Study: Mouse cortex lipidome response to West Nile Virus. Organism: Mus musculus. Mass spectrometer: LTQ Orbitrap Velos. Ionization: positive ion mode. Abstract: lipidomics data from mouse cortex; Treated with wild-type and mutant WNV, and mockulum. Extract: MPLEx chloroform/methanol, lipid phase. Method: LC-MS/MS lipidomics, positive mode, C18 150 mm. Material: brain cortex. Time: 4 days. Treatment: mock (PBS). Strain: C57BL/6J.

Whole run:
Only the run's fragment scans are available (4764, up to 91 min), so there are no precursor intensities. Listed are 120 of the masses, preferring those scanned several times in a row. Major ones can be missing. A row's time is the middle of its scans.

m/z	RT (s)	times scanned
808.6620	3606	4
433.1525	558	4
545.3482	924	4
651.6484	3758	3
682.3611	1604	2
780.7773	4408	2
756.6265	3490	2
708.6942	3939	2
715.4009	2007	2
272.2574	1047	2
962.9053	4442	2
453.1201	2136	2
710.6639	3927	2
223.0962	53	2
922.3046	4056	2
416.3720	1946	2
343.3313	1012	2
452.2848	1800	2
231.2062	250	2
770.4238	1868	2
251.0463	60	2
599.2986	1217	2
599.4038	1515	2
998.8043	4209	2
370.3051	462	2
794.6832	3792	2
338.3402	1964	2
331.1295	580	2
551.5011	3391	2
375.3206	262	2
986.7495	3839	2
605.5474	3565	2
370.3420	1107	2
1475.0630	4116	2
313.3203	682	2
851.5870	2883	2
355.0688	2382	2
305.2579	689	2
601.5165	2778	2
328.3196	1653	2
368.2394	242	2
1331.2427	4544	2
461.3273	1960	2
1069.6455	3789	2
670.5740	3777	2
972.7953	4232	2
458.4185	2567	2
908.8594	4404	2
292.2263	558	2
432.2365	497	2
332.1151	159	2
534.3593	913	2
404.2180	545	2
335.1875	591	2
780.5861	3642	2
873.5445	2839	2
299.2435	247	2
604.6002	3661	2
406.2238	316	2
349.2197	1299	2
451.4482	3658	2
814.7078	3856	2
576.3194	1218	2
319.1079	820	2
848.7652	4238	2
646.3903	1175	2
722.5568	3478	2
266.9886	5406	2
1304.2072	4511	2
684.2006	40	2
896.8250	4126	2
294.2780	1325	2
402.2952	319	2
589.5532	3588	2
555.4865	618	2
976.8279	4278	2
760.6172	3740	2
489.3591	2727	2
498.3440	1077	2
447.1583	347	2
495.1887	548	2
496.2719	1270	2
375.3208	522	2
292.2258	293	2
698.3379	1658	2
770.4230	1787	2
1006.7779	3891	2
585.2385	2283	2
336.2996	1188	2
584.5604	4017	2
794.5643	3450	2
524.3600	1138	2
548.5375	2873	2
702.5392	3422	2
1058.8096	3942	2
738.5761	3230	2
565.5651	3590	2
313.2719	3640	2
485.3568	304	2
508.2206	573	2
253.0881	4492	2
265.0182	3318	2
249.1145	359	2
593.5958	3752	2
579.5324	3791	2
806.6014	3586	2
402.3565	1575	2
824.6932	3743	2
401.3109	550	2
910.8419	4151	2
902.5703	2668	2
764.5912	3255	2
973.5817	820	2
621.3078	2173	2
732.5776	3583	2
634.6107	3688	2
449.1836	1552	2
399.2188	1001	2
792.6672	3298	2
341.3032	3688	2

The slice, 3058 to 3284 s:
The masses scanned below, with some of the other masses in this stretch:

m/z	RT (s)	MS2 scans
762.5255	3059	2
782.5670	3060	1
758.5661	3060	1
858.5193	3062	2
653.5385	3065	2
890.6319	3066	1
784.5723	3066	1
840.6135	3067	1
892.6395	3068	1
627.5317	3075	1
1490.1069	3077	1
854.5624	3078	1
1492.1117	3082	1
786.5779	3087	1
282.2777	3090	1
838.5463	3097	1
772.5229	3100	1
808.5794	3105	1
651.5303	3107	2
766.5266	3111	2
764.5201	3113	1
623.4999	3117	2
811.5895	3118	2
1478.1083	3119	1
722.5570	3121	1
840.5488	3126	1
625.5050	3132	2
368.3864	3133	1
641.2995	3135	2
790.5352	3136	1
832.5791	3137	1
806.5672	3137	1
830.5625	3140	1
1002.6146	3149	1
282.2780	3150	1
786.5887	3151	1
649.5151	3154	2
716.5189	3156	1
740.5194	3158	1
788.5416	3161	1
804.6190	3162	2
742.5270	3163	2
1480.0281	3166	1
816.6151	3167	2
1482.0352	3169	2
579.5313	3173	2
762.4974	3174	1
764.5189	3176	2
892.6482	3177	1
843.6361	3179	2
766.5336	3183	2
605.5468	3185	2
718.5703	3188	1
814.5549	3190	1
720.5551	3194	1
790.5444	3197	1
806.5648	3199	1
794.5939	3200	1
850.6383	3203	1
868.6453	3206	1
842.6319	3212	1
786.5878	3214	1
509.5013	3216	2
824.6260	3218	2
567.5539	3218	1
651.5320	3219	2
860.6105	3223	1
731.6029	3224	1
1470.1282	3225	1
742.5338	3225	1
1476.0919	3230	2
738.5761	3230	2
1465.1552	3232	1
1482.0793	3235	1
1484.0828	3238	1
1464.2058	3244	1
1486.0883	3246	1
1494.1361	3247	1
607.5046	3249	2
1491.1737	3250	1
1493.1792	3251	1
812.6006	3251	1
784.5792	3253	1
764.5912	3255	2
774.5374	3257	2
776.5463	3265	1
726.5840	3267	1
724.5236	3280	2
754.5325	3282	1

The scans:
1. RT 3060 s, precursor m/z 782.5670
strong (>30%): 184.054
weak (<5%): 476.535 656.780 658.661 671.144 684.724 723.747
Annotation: Best ion formula, uncertain: C44H81NO8P+.

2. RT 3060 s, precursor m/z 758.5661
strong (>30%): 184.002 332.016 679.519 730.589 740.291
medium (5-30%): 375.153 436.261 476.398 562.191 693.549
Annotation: Best ion formula, uncertain: C42H81NO8P+. A better scan would help confirm this.

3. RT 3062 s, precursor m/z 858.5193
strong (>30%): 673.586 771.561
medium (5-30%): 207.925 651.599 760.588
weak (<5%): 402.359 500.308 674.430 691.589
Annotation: C46H78NNaO10P+; most likely C46H78NO10P as [M+Na]+. No structure assigned. Confidence 0.91. Class: Glycerophospholipids. A better scan would help confirm this.
Annotated peaks:
- 207.925 CNNaO8P+
- 673.586 C45H78NaO2+

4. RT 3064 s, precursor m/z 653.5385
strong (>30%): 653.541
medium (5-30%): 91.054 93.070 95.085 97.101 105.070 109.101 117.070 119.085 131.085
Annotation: Low-mass fragments fit 131.085 C10H11+, 119.085 C9H11+, 117.070 C9H9+, 109.101 C8H13+, 105.070 C8H9+, 97.101 C7H13+, 95.085 C7H11+, 93.070 C7H9+, 91.054 C7H7+. Possible markers: 91.054 (benzyl or tropylium). No formula scored well. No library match.

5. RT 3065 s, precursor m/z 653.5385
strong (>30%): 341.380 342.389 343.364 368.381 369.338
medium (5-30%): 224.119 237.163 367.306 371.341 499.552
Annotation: Best ion formula, uncertain: C43H71O4+. The selected precursor is its M+2 isotope peak.

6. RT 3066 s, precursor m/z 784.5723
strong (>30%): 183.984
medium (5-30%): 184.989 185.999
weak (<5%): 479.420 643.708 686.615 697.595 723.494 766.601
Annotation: Best ion formula, uncertain: C44H81NO8P+. The selected precursor is its M+2 isotope peak.

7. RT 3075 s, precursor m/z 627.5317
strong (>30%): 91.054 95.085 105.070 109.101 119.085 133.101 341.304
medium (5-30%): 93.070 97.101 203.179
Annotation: Best ion formula, uncertain: C41H71O4+.
Annotated peaks:
- 91.054 C7H7+
- 93.070 C7H9+
- 95.085 C7H11+
- 97.101 C7H13+
- 105.070 C8H9+
- 109.101 C8H13+
- 119.085 C9H11+
- 133.101 C10H13+
- 203.179 C15H23+
- 341.304 C21H41O3+

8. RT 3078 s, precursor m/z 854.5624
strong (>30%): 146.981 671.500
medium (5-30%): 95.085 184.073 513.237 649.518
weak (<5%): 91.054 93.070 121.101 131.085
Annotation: C48H82NNaO8P+; most likely C48H82NO8P as [M+Na]+. No structure assigned. Confidence 0.88.
Annotated peaks:
- 91.054 C7H7+
- 93.070 C7H9+
- 95.085 C7H11+
- 121.101 C9H13+
- 131.085 C10H11+
- 146.981 C2H5NaO4P+
- 513.237 C27H39NaO6P+

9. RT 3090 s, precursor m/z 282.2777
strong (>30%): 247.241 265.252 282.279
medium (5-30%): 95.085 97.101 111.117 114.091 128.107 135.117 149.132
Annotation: Tentatively the lipid FA 18:1 amide (C18H35NO, [M+H]+). Confidence 0.50.
Annotated peaks:
- 95.085 C7H11+
- 97.101 C7H13+
- 111.117 C8H15+
- 114.091 C6H12NO+
- 128.107 C7H14NO+
- 135.117 C10H15+
- 149.132 C11H17+
- 247.241 C18H31+
- 265.252 C18H33O+
- 282.279 C18H36NO+ (precursor)

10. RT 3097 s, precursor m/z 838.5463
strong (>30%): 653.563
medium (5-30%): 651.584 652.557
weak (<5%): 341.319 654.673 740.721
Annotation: Ion formula C46H79NO10P+; adduct and structure open. The selected precursor is its M+2 isotope peak.

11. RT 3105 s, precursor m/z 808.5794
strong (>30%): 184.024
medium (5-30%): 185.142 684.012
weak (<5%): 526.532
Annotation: Tentatively the lipid PC 38:5 (C46H82NO8P, [M+H]+). A better scan would help confirm this. Confidence 0.66.
Annotated peaks:
- 184.024 C7H6NO5+

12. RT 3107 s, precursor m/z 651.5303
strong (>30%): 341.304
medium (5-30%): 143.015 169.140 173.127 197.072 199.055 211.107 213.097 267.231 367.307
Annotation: C43H71O4+; most likely C43H72O5 as [M+H-H2O]+. No structure assigned. Confidence 0.88. Class: Glycerolipids. A better scan would help confirm this.
Annotated peaks:
- 267.231 C17H31O2+
- 341.304 C21H41O3+

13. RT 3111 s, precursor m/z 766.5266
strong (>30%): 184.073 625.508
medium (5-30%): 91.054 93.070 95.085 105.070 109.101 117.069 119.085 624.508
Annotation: Best ion formula, uncertain: C43H75NO8P+. Confidence 0.87. Class: Glycerophospholipids. The selected precursor is its M+2 isotope peak.

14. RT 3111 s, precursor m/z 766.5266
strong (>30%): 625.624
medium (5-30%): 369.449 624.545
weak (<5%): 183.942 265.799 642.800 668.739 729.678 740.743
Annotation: Ion formula C43H75NO8P+; adduct and structure open. The selected precursor is its M+2 isotope peak.

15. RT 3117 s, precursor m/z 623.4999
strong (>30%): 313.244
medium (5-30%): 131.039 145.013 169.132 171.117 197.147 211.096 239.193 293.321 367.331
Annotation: Ion formula C41H67O4+; adduct and structure open. A better scan would help confirm this. Some main peaks are unassigned, so the spectrum may be mixed.

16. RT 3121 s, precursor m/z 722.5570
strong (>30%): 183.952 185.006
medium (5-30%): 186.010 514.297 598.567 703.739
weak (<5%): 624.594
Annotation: Best ion formula, uncertain: C39H79NO8P+. The selected precursor is its M+2 isotope peak.

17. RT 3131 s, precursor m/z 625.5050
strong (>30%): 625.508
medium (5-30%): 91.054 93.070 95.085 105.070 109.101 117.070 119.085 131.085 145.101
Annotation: Low-mass fragments fit 145.101 C11H13+, 131.085 C10H11+, 119.085 C9H11+, 117.070 C9H9+, 109.101 C8H13+, 105.070 C8H9+, 95.085 C7H11+, 93.070 C7H9+, 91.054 C7H7+. Possible markers: 91.054 (benzyl or tropylium). No formula scored well. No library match.

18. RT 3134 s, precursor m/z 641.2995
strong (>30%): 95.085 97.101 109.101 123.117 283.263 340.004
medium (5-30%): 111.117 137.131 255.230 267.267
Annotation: Low-mass fragments fit 137.131 C10H17+, 123.117 C9H15+, 111.117 C8H15+, 109.101 C8H13+, 97.101 C7H13+, 95.085 C7H11+. No formula scored well. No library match.

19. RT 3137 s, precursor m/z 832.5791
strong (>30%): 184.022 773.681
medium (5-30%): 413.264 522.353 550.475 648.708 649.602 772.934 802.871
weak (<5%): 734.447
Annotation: Best ion formula, uncertain: C48H83NO8P+. A better scan would help confirm this. Some main peaks are unassigned, so the spectrum may be mixed.

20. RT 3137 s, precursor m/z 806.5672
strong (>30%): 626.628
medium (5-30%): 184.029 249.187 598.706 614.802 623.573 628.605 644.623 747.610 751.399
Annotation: Best ion formula, uncertain: C46H81NO8P+.

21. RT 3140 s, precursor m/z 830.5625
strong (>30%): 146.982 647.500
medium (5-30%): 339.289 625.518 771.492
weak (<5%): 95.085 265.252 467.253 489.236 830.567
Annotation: C46H82NNaO8P+; most likely C46H82NO8P as [M+Na]+. No structure assigned. Confidence 0.78. Class: Glycerophospholipids.
Annotated peaks:
- 146.982 C2H5NaO4P+
- 339.289 C21H39O3+
- 489.236 C25H39NaO6P+
- 771.492 C43H73NaO8P+
- 830.567 C46H82NNaO8P+ (precursor)

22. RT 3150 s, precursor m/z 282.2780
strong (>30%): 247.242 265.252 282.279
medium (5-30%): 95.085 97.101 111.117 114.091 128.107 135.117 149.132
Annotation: Tentatively the lipid FA 18:1 amide (C18H35NO, [M+H]+). Confidence 0.53.
Annotated peaks:
- 95.085 C7H11+
- 97.101 C7H13+
- 111.117 C8H15+
- 114.091 C6H12NO+
- 128.107 C7H14NO+
- 135.117 C10H15+
- 149.132 C11H17+
- 247.242 C18H31+
- 265.252 C18H33O+
- 282.279 C18H36NO+ (precursor)

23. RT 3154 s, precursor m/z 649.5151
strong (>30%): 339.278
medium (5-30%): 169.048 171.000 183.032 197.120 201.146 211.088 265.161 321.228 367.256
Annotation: Best ion formula, uncertain: C43H69O4+. A better scan would help confirm this. Some main peaks are unassigned, so the spectrum may be mixed.

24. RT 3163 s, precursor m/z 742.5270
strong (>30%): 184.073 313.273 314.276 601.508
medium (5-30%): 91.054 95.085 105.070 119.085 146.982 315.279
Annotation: Best ion formula, uncertain: C41H75NO8P+. The selected precursor is its M+2 isotope peak. Confidence 0.57.

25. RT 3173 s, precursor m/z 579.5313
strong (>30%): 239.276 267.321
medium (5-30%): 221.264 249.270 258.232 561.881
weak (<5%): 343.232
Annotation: Ion formula C37H71O4+; adduct and structure open. A better scan would help confirm this.

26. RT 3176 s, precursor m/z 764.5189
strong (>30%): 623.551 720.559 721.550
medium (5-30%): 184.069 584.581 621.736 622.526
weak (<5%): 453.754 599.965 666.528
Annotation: Best ion formula, uncertain: C43H75NO8P+.

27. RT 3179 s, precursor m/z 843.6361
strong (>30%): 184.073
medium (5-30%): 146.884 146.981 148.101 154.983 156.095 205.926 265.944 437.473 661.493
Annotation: Tentatively the lipid SM 45:8;O2 (C50H87N2O6P, [M+H]+). Confidence 0.60.
Annotated peaks:
- 184.073 C5H15NO4P+
- 661.493 C40H70O5P+

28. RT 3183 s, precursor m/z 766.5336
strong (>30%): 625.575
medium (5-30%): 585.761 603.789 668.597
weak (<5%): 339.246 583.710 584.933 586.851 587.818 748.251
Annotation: Best ion formula, uncertain: C43H77NO8P+.

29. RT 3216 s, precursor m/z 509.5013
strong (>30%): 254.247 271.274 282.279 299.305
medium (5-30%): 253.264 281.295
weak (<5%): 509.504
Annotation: C32H65N2O2+; most likely C32H64N2O2 as [M+H]+. No structure assigned. Confidence 0.92. Class: Fatty Acyls.
Structure candidates for C32H64N2O2 [M+H]+, most likely first:
- N-[2-(tetradecanoylamino)ethyl]hexadecanamide, CCCCCCCCCCCCCCCC(=O)NCCNC(=O)CCCCCCCCCCCCC 0.50
- something else 0.50
Annotated peaks:
- 253.264 C16H33N2+
- 254.247 C16H32NO+
- 271.274 C16H35N2O+
- 281.295 C18H37N2+
- 282.279 C18H36NO+
- 299.305 C18H39N2O+
- 509.504 C32H65N2O2+ (precursor)

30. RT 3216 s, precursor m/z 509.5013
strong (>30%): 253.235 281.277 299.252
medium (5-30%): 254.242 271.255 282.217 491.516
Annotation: Ion formula C32H65N2O2+; adduct and structure open. A better scan would help confirm this. Some main peaks are unassigned, so the spectrum may be mixed.

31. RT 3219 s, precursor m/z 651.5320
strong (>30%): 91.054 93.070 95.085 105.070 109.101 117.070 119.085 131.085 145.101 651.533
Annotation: Ion formula C43H71O4+; adduct and structure open. Confidence 0.97. Class: Glycerolipids.
Annotated peaks:
- 91.054 C7H7+
- 93.070 C7H9+
- 95.085 C7H11+
- 105.070 C8H9+
- 109.101 C8H13+
- 117.070 C9H9+
- 119.085 C9H11+
- 131.085 C10H11+
- 145.101 C11H13+
- 651.533 C43H71O4+ (precursor)

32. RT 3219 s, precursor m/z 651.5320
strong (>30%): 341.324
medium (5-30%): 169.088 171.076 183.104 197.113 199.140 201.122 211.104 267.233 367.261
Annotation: Ion formula C43H71O4+; adduct and structure open. A better scan would help confirm this. Some main peaks are unassigned, so the spectrum may be mixed.

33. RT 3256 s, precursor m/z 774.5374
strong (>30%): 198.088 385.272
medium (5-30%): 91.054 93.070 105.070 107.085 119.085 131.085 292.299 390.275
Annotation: Ion formula C45H77NO7P+; adduct and structure open. Confidence 0.91. Class: Glycerophospholipids.
Annotated peaks:
- 91.054 C7H7+
- 93.070 C7H9+
- 105.070 C8H9+
- 107.085 C8H11+
- 119.085 C9H11+
- 131.085 C10H11+
- 198.088 C6H17NO4P+
- 292.299 C20H38N+
- 390.275 C20H41NO4P+

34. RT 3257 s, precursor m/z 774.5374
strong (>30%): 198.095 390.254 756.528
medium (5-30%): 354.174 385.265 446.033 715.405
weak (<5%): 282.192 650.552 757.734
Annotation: Best ion formula, uncertain: C45H77NO7P+. Confidence 0.89. Class: Glycerophospholipids. A better scan would help confirm this.
Annotated peaks:
- 756.528 C45H75NO6P+

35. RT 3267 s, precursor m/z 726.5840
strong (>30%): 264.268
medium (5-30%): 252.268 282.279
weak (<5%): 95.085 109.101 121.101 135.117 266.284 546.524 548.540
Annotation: hexosylceramide; HexCer 18:1;O2/18:1; C42H79NO8; [M+H]+. Double-bond positions are not determined.
Annotated peaks:
- 252.268 C17H34N+
- 264.268 C18H34N+
- 282.279 C18H36NO+

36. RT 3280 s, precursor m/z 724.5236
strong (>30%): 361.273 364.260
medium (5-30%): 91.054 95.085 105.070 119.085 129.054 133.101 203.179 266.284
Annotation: Ion formula C41H75NO7P+; adduct and structure open. Confidence 1.00. Class: Glycerophospholipids.
Annotated peaks:
- 91.054 C7H7+
- 95.085 C7H11+
- 105.070 C8H9+
- 119.085 C9H11+
- 129.054 C6H9O3+
- 133.101 C10H13+
- 203.179 C15H23+
- 266.284 C18H36N+
- 361.273 C23H37O3+
- 364.260 C18H39NO4P+

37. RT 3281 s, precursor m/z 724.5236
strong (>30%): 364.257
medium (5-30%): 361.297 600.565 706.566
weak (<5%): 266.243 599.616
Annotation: Ion formula C41H75NO7P+; adduct and structure open. A better scan would help confirm this. Some main peaks are unassigned, so the spectrum may be mixed.

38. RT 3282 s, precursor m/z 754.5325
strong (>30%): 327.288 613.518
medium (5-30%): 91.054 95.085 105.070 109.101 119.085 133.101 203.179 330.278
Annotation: Fragments are those of a phosphatidylethanolamine. Mass fits PE 37:4, C42H76NO8P, as [M+H]+.
Annotated peaks:
- 91.054 C7H7+
- 95.085 C7H11+
- 105.070 C8H9+
- 109.101 C8H13+
- 119.085 C9H11+
- 133.101 C10H13+
- 203.179 C15H23+
- 327.288 C20H39O3+
- 330.278 C22H36NO+
- 613.518 C40H69O4+

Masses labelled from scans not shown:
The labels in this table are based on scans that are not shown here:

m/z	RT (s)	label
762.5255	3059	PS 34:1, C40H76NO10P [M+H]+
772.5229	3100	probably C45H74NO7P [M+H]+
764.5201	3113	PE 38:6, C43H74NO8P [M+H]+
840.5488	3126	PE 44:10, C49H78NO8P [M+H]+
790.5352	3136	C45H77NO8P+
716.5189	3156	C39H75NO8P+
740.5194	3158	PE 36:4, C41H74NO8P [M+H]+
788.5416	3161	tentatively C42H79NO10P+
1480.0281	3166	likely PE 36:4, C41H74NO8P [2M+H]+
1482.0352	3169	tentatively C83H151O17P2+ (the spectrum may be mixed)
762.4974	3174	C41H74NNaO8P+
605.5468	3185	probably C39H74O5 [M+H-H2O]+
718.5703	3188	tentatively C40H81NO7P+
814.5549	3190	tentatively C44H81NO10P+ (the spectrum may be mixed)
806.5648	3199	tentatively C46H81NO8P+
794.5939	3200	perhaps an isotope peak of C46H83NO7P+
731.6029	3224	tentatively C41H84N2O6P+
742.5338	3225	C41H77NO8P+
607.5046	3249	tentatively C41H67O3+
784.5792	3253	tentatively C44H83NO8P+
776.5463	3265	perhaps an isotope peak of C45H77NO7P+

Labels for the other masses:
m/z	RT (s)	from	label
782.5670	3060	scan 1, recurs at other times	tentatively C44H81NO8P+ (perhaps background, or a peak's tail)
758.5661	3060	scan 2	tentatively C42H81NO8P+
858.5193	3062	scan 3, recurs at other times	probably C46H78NO10P [M+Na]+ (perhaps background, or a peak's tail)
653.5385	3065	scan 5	perhaps an isotope peak of C43H71O4+
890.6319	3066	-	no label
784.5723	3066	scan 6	perhaps an isotope peak of C44H81NO8P+
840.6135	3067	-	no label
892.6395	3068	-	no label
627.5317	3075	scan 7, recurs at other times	tentatively C41H71O4+ (perhaps background, or a peak's tail)
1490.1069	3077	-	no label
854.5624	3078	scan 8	probably C48H82NO8P [M+Na]+
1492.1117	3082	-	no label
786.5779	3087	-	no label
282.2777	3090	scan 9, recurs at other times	tentatively FA 18:1 amide, C18H35NO [M+H]+, usually a lab contaminant (perhaps background, or a peak's tail)
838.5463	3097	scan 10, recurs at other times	perhaps an isotope peak of C46H79NO10P+ (perhaps background, or a peak's tail)
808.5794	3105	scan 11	tentatively PC 38:5, C46H82NO8P [M+H]+
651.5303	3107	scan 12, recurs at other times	probably C43H72O5 [M+H-H2O]+ (perhaps background, or a peak's tail)
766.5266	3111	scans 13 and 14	perhaps an isotope peak of C43H75NO8P+
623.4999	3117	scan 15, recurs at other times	probably C41H67O4+ (the spectrum may be mixed) (perhaps background, or a peak's tail)
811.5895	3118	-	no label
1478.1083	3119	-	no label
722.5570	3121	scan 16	perhaps an isotope peak of C39H79NO8P+
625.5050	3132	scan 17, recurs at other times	no label (perhaps background, or a peak's tail)
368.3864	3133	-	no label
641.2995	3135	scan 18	no label
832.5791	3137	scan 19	tentatively C48H83NO8P+ (the spectrum may be mixed)
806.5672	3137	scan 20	tentatively C46H81NO8P+
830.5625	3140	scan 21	probably C46H82NO8P [M+Na]+
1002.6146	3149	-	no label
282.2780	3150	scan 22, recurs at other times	tentatively FA 18:1 amide, C18H35NO [M+H]+, usually a lab contaminant (perhaps background, or a peak's tail)
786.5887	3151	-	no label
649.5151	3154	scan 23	tentatively C43H69O4+ (the spectrum may be mixed)
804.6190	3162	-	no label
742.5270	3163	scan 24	perhaps an isotope peak of C41H75NO8P+
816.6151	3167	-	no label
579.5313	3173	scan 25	probably C37H71O4+
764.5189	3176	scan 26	tentatively C43H75NO8P+
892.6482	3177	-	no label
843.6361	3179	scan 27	tentatively SM 45:8;O2, C50H87N2O6P [M+H]+
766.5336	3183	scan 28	tentatively C43H77NO8P+
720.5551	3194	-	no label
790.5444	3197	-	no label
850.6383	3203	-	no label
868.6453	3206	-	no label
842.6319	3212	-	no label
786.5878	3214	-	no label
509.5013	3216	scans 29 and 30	probably C32H64N2O2 [M+H]+
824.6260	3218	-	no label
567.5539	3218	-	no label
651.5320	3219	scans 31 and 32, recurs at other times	C43H71O4+ (perhaps background, or a peak's tail)
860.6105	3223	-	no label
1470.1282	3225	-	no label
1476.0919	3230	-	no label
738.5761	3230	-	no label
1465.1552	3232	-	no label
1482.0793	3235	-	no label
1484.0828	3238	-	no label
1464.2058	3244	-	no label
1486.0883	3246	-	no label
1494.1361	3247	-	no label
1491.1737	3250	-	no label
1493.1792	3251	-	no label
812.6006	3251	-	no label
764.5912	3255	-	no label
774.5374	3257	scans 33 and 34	C45H77NO7P+
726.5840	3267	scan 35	HexCer 18:1;O2/18:1, C42H79NO8 [M+H]+
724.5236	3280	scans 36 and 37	C41H75NO7P+
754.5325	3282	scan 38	PE 37:4, C42H76NO8P [M+H]+